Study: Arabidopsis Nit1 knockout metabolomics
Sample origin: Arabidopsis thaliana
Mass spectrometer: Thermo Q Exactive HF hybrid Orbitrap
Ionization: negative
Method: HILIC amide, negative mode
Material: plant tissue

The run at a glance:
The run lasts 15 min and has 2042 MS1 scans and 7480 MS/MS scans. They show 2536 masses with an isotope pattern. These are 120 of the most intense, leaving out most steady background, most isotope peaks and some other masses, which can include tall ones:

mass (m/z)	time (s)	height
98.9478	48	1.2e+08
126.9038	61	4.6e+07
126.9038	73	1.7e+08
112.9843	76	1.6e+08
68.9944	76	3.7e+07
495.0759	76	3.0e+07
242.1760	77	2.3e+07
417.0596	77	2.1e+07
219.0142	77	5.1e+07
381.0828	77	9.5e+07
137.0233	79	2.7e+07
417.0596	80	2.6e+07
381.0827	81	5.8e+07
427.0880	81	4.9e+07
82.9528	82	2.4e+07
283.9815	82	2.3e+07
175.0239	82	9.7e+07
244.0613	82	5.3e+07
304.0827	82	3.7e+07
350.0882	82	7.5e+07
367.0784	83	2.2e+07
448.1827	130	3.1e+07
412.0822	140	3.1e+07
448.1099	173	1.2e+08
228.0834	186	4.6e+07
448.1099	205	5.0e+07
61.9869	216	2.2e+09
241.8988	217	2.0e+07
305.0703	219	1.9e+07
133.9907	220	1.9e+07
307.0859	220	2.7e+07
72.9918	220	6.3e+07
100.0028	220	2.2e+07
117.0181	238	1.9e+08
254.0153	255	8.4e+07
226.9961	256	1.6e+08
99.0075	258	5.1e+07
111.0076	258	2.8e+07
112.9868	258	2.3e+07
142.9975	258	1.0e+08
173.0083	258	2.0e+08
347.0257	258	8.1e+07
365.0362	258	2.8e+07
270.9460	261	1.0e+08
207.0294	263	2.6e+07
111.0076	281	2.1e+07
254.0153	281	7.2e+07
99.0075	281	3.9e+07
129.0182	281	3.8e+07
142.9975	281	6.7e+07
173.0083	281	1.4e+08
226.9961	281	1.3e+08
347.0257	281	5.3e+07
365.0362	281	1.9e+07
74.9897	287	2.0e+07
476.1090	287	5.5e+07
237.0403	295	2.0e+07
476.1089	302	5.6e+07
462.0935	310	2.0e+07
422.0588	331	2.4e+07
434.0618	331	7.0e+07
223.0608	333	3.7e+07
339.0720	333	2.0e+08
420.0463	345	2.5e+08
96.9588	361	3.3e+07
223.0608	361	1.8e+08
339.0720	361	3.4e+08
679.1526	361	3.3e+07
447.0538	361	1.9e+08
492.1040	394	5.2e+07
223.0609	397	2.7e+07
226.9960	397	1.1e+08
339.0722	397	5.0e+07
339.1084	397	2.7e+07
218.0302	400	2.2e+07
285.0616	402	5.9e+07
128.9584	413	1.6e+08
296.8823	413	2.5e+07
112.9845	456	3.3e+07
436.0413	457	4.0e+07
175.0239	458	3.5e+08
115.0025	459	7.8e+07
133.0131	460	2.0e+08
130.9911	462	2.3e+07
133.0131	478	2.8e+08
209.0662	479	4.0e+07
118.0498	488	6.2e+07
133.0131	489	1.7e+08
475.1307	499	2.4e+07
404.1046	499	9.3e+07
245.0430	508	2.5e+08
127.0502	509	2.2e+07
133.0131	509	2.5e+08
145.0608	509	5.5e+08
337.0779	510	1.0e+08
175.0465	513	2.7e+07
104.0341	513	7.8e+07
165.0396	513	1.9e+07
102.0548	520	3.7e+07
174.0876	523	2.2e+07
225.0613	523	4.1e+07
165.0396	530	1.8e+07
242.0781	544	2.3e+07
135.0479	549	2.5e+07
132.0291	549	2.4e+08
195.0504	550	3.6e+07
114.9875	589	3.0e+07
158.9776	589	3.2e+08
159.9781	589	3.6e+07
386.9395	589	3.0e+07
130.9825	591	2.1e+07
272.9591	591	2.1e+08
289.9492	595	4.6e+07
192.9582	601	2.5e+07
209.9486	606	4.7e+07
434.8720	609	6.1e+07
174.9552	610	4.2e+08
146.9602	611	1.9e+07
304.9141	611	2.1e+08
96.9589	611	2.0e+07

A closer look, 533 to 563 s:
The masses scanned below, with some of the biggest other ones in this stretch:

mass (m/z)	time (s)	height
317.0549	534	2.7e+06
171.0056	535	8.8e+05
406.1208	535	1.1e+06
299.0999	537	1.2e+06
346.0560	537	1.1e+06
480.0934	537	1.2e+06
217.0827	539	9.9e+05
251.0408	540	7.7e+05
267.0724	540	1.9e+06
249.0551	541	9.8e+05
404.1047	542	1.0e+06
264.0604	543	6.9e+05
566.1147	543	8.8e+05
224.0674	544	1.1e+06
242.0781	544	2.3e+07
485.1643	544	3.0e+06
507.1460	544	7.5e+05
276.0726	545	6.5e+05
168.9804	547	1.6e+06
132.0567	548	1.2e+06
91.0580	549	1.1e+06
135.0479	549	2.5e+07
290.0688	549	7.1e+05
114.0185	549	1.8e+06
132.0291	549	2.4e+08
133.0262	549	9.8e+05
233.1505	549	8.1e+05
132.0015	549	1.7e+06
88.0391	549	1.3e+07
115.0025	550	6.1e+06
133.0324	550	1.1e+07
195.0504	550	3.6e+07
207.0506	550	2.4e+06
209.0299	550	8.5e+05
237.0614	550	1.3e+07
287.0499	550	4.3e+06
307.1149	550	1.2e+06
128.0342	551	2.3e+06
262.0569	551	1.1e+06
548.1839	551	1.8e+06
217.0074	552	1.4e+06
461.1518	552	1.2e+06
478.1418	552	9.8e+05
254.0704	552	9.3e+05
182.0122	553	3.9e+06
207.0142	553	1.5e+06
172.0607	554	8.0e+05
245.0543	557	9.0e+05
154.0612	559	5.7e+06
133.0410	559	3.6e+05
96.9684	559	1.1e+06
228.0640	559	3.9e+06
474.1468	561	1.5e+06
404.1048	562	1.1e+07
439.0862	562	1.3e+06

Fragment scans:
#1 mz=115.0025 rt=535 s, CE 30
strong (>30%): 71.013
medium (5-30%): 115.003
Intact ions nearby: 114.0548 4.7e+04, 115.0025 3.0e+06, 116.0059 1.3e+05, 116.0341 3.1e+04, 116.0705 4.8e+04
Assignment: Ion C4H3O4-, likely [M-H]- of C4H4O4; structure open. A better scan would help confirm this.
Annotated peaks: 115.003 = precursor; 71.013 = C3H3O2-
Ranked candidates for C4H4O4 [M-H]-: Fumaric acid, O=C(O)C=CC(=O)O: 33%; 3-hydroxy-4-oxobut-2-enoic acid, O=CC(O)=CC(=O)O: 3%; none of these: 64%

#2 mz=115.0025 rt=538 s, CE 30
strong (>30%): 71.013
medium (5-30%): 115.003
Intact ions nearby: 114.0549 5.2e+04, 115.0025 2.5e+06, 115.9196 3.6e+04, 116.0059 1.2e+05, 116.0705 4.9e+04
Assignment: Ion C4H3O4-, likely [M-H]- of C4H4O4; structure open. A better scan would help confirm this.
Annotated peaks: 115.003 = precursor; 71.013 = C3H3O2-
Ranked candidates for C4H4O4 [M-H]-: Fumaric acid, O=C(O)C=CC(=O)O: 33%; 3-hydroxy-4-oxobut-2-enoic acid, O=CC(O)=CC(=O)O: 3%; 2-methyl-3-oxooxirane-2-carboxylic acid, CC1(C(=O)O)OC1=O: 3%; none of these: 61%

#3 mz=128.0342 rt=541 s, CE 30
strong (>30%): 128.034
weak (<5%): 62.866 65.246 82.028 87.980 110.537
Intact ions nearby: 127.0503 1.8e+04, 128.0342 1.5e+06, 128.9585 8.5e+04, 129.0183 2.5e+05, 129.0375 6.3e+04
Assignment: Tentative composition C5H6NO3-. A better scan would help confirm this.

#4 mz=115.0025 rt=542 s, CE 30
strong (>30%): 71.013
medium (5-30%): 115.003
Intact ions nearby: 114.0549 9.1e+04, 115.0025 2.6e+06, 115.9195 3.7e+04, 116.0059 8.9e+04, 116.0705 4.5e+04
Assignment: Ion C4H3O4-, likely [M-H]- of C4H4O4; structure open. A better scan would help confirm this.
Annotated peaks: 115.003 = precursor; 71.013 = C3H3O2-
Ranked candidates for C4H4O4 [M-H]-: Fumaric acid, O=C(O)C=CC(=O)O: 33%; 3-hydroxy-4-oxobut-2-enoic acid, O=CC(O)=CC(=O)O: 3%; none of these: 64%

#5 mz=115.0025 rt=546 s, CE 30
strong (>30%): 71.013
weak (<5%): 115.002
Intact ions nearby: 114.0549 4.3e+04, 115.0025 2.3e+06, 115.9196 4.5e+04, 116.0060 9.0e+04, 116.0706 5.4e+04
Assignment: Ion C4H3O4-, likely [M-H]- of C4H4O4; structure open. A better scan would help confirm this.
Annotated peaks: 115.002 = precursor; 71.013 = C3H3O2-
Ranked candidates for C4H4O4 [M-H]-: Fumaric acid, O=C(O)C=CC(=O)O: 33%; 3-hydroxy-4-oxobut-2-enoic acid, O=CC(O)=CC(=O)O: 3%; none of these: 64%

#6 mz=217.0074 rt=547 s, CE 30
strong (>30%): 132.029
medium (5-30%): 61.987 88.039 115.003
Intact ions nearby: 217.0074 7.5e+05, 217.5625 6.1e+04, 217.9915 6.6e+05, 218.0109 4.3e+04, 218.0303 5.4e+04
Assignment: By mass alone: 115.003 C4H3O4-. No formula scored well. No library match.

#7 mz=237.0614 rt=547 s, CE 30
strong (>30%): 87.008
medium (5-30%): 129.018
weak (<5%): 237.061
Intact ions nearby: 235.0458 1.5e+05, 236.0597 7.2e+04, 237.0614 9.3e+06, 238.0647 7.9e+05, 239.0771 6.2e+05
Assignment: [M-H]- of C8H14O8; best candidate, uncertain: O=C(O)C(=O)CC(O)C(O)C(O)C(O)CO.
Annotated peaks: 237.061 = precursor; 129.018 = C5H5O4-; 87.008 = C3H3O3-
Ranked candidates for C8H14O8 [M-H]-: O=C(O)C(=O)CC(O)C(O)C(O)C(O)CO: 52%; 3-Deoxy-manno-oct-2-ulosonic acid, O=C(O)C1(O)CC(O)C(O)C(C(O)CO)O1: 26%; none of these: 22%

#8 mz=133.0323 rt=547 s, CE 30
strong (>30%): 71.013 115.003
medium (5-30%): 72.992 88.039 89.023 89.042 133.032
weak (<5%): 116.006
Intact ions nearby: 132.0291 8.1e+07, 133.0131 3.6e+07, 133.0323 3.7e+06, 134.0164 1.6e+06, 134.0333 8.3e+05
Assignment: Tentatively Aspartic acid, NC(CC(=O)O)C(=O)O or a related isomer (C4H7NO4, [M-H]-). What was isolated is the M+1 isotope of that ion. The spectrum may be mixed.

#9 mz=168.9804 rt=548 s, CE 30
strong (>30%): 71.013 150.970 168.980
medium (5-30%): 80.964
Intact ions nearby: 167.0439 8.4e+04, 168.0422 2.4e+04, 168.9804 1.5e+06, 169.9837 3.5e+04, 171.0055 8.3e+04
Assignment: [M-H]- of C3H6O6S, probably 3-sulfolactic acid, O=C(O)C(O)CS(=O)(=O)O.
Annotated peaks: 168.980 = precursor; 150.970 = C3H3O5S-; 80.964 = HO3S-; 71.013 = C3H3O2-
Ranked candidates for C3H6O6S [M-H]-: 3-sulfolactic acid, O=C(O)C(O)CS(=O)(=O)O: 77%; none of these: 23%

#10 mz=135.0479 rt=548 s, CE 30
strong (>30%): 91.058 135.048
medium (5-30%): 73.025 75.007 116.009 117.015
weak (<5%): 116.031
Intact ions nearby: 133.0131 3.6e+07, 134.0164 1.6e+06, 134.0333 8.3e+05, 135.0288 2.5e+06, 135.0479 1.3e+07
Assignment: Mass differences fit CO2 to 91.058. Ranked ion formulas (unconfirmed): C5H11O2S-, score 0.23. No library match.

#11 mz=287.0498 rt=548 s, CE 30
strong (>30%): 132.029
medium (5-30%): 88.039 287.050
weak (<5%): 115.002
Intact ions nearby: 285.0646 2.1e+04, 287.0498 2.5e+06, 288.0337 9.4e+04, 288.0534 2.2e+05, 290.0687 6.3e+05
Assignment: Tentative composition C8H12N2NaO8-. This ion alone may not settle the call.
Annotated peaks: 287.050 = precursor; 132.029 = C4H6NO4-; 88.039 = C3H6NO2-

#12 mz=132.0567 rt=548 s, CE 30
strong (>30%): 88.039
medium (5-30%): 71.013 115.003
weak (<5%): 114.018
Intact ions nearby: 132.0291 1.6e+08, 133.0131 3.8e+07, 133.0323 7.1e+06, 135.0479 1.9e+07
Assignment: Tentative composition C7H6N3-. Some main peaks are unassigned, so the spectrum may be mixed. The spectrum may be mixed.

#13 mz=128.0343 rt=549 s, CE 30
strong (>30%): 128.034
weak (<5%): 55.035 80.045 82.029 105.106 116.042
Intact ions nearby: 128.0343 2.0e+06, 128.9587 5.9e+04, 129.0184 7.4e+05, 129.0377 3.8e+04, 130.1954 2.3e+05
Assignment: Tentative composition C5H6NO3-.

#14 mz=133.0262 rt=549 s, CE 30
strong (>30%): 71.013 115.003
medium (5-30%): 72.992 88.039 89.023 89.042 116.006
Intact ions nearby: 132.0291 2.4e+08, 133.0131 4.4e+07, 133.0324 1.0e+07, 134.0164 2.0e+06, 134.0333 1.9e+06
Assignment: By mass alone: 71.013 C3H3O2-. No formula scored well. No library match. The spectrum may be mixed.

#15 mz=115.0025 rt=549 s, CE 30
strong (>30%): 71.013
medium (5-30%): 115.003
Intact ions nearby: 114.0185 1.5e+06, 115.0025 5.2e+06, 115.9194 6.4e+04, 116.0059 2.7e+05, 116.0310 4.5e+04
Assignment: Ion C4H3O4-, likely [M-H]- of C4H4O4; structure open. A better scan would help confirm this.
Annotated peaks: 115.003 = precursor; 71.013 = C3H3O2-
Ranked candidates for C4H4O4 [M-H]-: Fumaric acid, O=C(O)C=CC(=O)O: 31%; 3-hydroxy-4-oxobut-2-enoic acid, O=CC(O)=CC(=O)O: 3%; 2-methyl-3-oxooxirane-2-carboxylic acid, CC1(C(=O)O)OC1=O: 3%; none of these: 63%

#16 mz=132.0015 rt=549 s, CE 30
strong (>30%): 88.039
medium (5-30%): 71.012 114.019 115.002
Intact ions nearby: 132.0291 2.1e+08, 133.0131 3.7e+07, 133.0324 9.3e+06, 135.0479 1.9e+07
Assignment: No formula scored well. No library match. The spectrum may be mixed.

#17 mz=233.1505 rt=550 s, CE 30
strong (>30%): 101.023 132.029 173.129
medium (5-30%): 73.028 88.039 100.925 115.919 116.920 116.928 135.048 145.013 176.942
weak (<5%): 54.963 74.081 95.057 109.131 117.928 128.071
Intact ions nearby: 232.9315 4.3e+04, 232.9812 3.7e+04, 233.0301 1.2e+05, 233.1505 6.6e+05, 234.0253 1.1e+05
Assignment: Mass differences fit C2H4O2 to 173.129. By mass alone: 101.023 C4H5O3-, 88.039 C3H6NO2-, 73.028 C3H5O2-. No formula scored well. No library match.

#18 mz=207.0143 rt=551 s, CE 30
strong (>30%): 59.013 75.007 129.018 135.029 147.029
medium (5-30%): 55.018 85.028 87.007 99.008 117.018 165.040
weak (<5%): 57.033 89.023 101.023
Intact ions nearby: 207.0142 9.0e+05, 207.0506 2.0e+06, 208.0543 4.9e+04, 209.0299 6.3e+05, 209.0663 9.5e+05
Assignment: Ion C6H7O8-, likely [M-H]- of C6H8O8; structure open. The spectrum may be mixed.
Annotated peaks: 135.029 = C4H7O5-; 129.018 = C5H5O4-; 117.018 = C4H5O4-; 99.008 = C4H3O3-; 87.007 = C3H3O3-; 85.028 = C4H5O2-; 75.007 = C2H3O3-; 59.013 = C2H3O2-; 57.033 = C3H5O-; 55.018 = C3H3O-
Ranked candidates for C6H8O8 [M-H]-: 3,4-dihydroxy-2-oxalooxybutanoic acid, O=C(O)C(=O)OC(C(=O)O)C(O)CO: 29%; none of these: 71%

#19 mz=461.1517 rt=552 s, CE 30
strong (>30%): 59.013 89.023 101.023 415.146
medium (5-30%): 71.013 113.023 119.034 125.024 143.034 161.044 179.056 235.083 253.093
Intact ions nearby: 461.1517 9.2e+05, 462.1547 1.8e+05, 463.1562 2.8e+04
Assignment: Composition C16H29O15-; not identified further. Class: Glycerolipids.
Annotated peaks: 179.056 = C6H11O6-; 161.044 = C6H9O5-; 143.034 = C6H7O4-; 125.024 = C6H5O3-; 119.034 = C4H7O4-; 113.023 = C5H5O3-; 101.023 = C4H5O3-; 89.023 = C3H5O3-; 71.013 = C3H3O2-; 59.013 = C2H3O2-

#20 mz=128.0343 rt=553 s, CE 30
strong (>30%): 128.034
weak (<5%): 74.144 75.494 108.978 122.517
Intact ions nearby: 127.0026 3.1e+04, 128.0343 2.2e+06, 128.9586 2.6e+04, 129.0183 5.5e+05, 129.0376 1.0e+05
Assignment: Composition C5H6NO3-; not identified further. A better scan would help confirm this.

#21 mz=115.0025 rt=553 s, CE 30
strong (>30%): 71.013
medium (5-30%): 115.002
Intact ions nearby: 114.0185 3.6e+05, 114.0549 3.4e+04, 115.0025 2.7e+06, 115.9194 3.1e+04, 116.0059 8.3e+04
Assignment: Ion C4H3O4-, likely [M-H]- of C4H4O4; structure open. A better scan would help confirm this.
Annotated peaks: 115.002 = precursor; 71.013 = C3H3O2-
Ranked candidates for C4H4O4 [M-H]-: Fumaric acid, O=C(O)C=CC(=O)O: 31%; 3-hydroxy-4-oxobut-2-enoic acid, O=CC(O)=CC(=O)O: 3%; 2-methyl-3-oxooxirane-2-carboxylic acid, CC1(C(=O)O)OC1=O: 3%; none of these: 63%

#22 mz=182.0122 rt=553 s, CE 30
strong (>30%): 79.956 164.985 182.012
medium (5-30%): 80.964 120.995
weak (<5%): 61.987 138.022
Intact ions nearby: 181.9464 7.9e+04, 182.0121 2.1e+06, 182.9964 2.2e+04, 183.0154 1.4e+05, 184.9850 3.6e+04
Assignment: Likely inorganic or metal-containing ion.

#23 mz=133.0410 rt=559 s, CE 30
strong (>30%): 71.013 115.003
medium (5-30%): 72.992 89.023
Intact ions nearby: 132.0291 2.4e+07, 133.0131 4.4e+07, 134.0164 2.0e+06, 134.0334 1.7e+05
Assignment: No formula scored well. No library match. The spectrum may be mixed.

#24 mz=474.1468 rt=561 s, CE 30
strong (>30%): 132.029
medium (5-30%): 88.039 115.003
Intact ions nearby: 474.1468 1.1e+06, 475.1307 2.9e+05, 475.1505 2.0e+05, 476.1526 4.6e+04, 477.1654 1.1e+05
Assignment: By mass alone: 115.003 C4H3O4-, 88.039 C3H6NO2-. No formula scored well. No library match.

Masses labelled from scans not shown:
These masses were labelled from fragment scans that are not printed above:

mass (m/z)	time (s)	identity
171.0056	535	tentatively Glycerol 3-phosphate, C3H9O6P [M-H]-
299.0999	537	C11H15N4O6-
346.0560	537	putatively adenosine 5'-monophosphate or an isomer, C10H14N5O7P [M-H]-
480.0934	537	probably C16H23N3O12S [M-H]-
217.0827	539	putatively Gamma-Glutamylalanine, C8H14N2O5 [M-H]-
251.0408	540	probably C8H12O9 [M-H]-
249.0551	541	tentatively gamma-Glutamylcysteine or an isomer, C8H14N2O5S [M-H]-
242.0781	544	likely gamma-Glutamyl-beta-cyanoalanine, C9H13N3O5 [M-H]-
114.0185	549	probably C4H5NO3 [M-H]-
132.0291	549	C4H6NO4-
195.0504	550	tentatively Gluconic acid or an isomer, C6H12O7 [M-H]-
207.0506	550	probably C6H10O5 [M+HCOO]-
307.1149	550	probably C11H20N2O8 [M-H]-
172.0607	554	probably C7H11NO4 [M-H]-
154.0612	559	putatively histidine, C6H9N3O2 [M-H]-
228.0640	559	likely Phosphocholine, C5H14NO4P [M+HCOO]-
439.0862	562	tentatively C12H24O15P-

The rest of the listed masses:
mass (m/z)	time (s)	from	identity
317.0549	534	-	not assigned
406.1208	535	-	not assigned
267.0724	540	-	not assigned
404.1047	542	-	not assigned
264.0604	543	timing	probably [M+Na-2H]- of the molecule that gives 242.0781 (likely gamma-Glutamyl-beta-cyanoalanine)
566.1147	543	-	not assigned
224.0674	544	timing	probably [M-H-H2O]- of the molecule that gives 242.0781 (likely gamma-Glutamyl-beta-cyanoalanine)
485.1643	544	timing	probably [2M-H]- of the molecule that gives 242.0781 (likely gamma-Glutamyl-beta-cyanoalanine)
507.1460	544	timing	probably [2M+Na-2H]- of the molecule that gives 242.0781 (likely gamma-Glutamyl-beta-cyanoalanine)
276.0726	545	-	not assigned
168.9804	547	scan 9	likely 3-sulfolactic acid, C3H6O6S [M-H]-
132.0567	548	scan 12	tentatively C7H6N3- (the spectrum may be mixed)
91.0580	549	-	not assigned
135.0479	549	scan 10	not assigned
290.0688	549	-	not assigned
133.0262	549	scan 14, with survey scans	probably an isotope peak of 132.0291
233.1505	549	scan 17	not assigned
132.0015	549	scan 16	not assigned
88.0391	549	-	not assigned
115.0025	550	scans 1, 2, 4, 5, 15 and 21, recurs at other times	probably C4H4O4 [M-H]- (perhaps background, or a peak's tail)
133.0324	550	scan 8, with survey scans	probably an isotope peak of 132.0291
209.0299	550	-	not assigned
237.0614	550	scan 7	tentatively O=C(O)C(=O)CC(O)C(O)C(O)C(O)CO, C8H14O8 [M-H]-
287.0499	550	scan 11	tentatively C8H12N2NaO8-
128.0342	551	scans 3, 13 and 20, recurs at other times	tentatively C5H6NO3- (perhaps background, or a peak's tail)
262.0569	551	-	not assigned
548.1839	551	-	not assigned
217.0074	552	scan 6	not assigned
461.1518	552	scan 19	C16H29O15-
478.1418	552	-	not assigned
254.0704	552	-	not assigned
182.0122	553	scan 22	probably an inorganic or metal-containing ion
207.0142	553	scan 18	probably C6H8O8 [M-H]- (the spectrum may be mixed)
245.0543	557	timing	probably [M+NO3]- of the molecule that gives 228.0640 (likely Phosphocholine)
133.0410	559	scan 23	not assigned
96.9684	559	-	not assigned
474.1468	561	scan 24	not assigned
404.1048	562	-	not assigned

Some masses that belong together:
- At 544 s, 5 masses probably come from one molecule, likely gamma-Glutamyl-beta-cyanoalanine (C9H13N3O5): 242.0781 [M-H]-, 264.0604 [M+Na-2H]-, 224.0674 [M-H-H2O]-, 485.1643 [2M-H]- and 507.1460 [2M+Na-2H]-.
- At 559 s, 2 masses probably come from one molecule, likely Phosphocholine (C5H14NO4P): 228.0640 [M+HCOO]- and 245.0543 [M+NO3]-.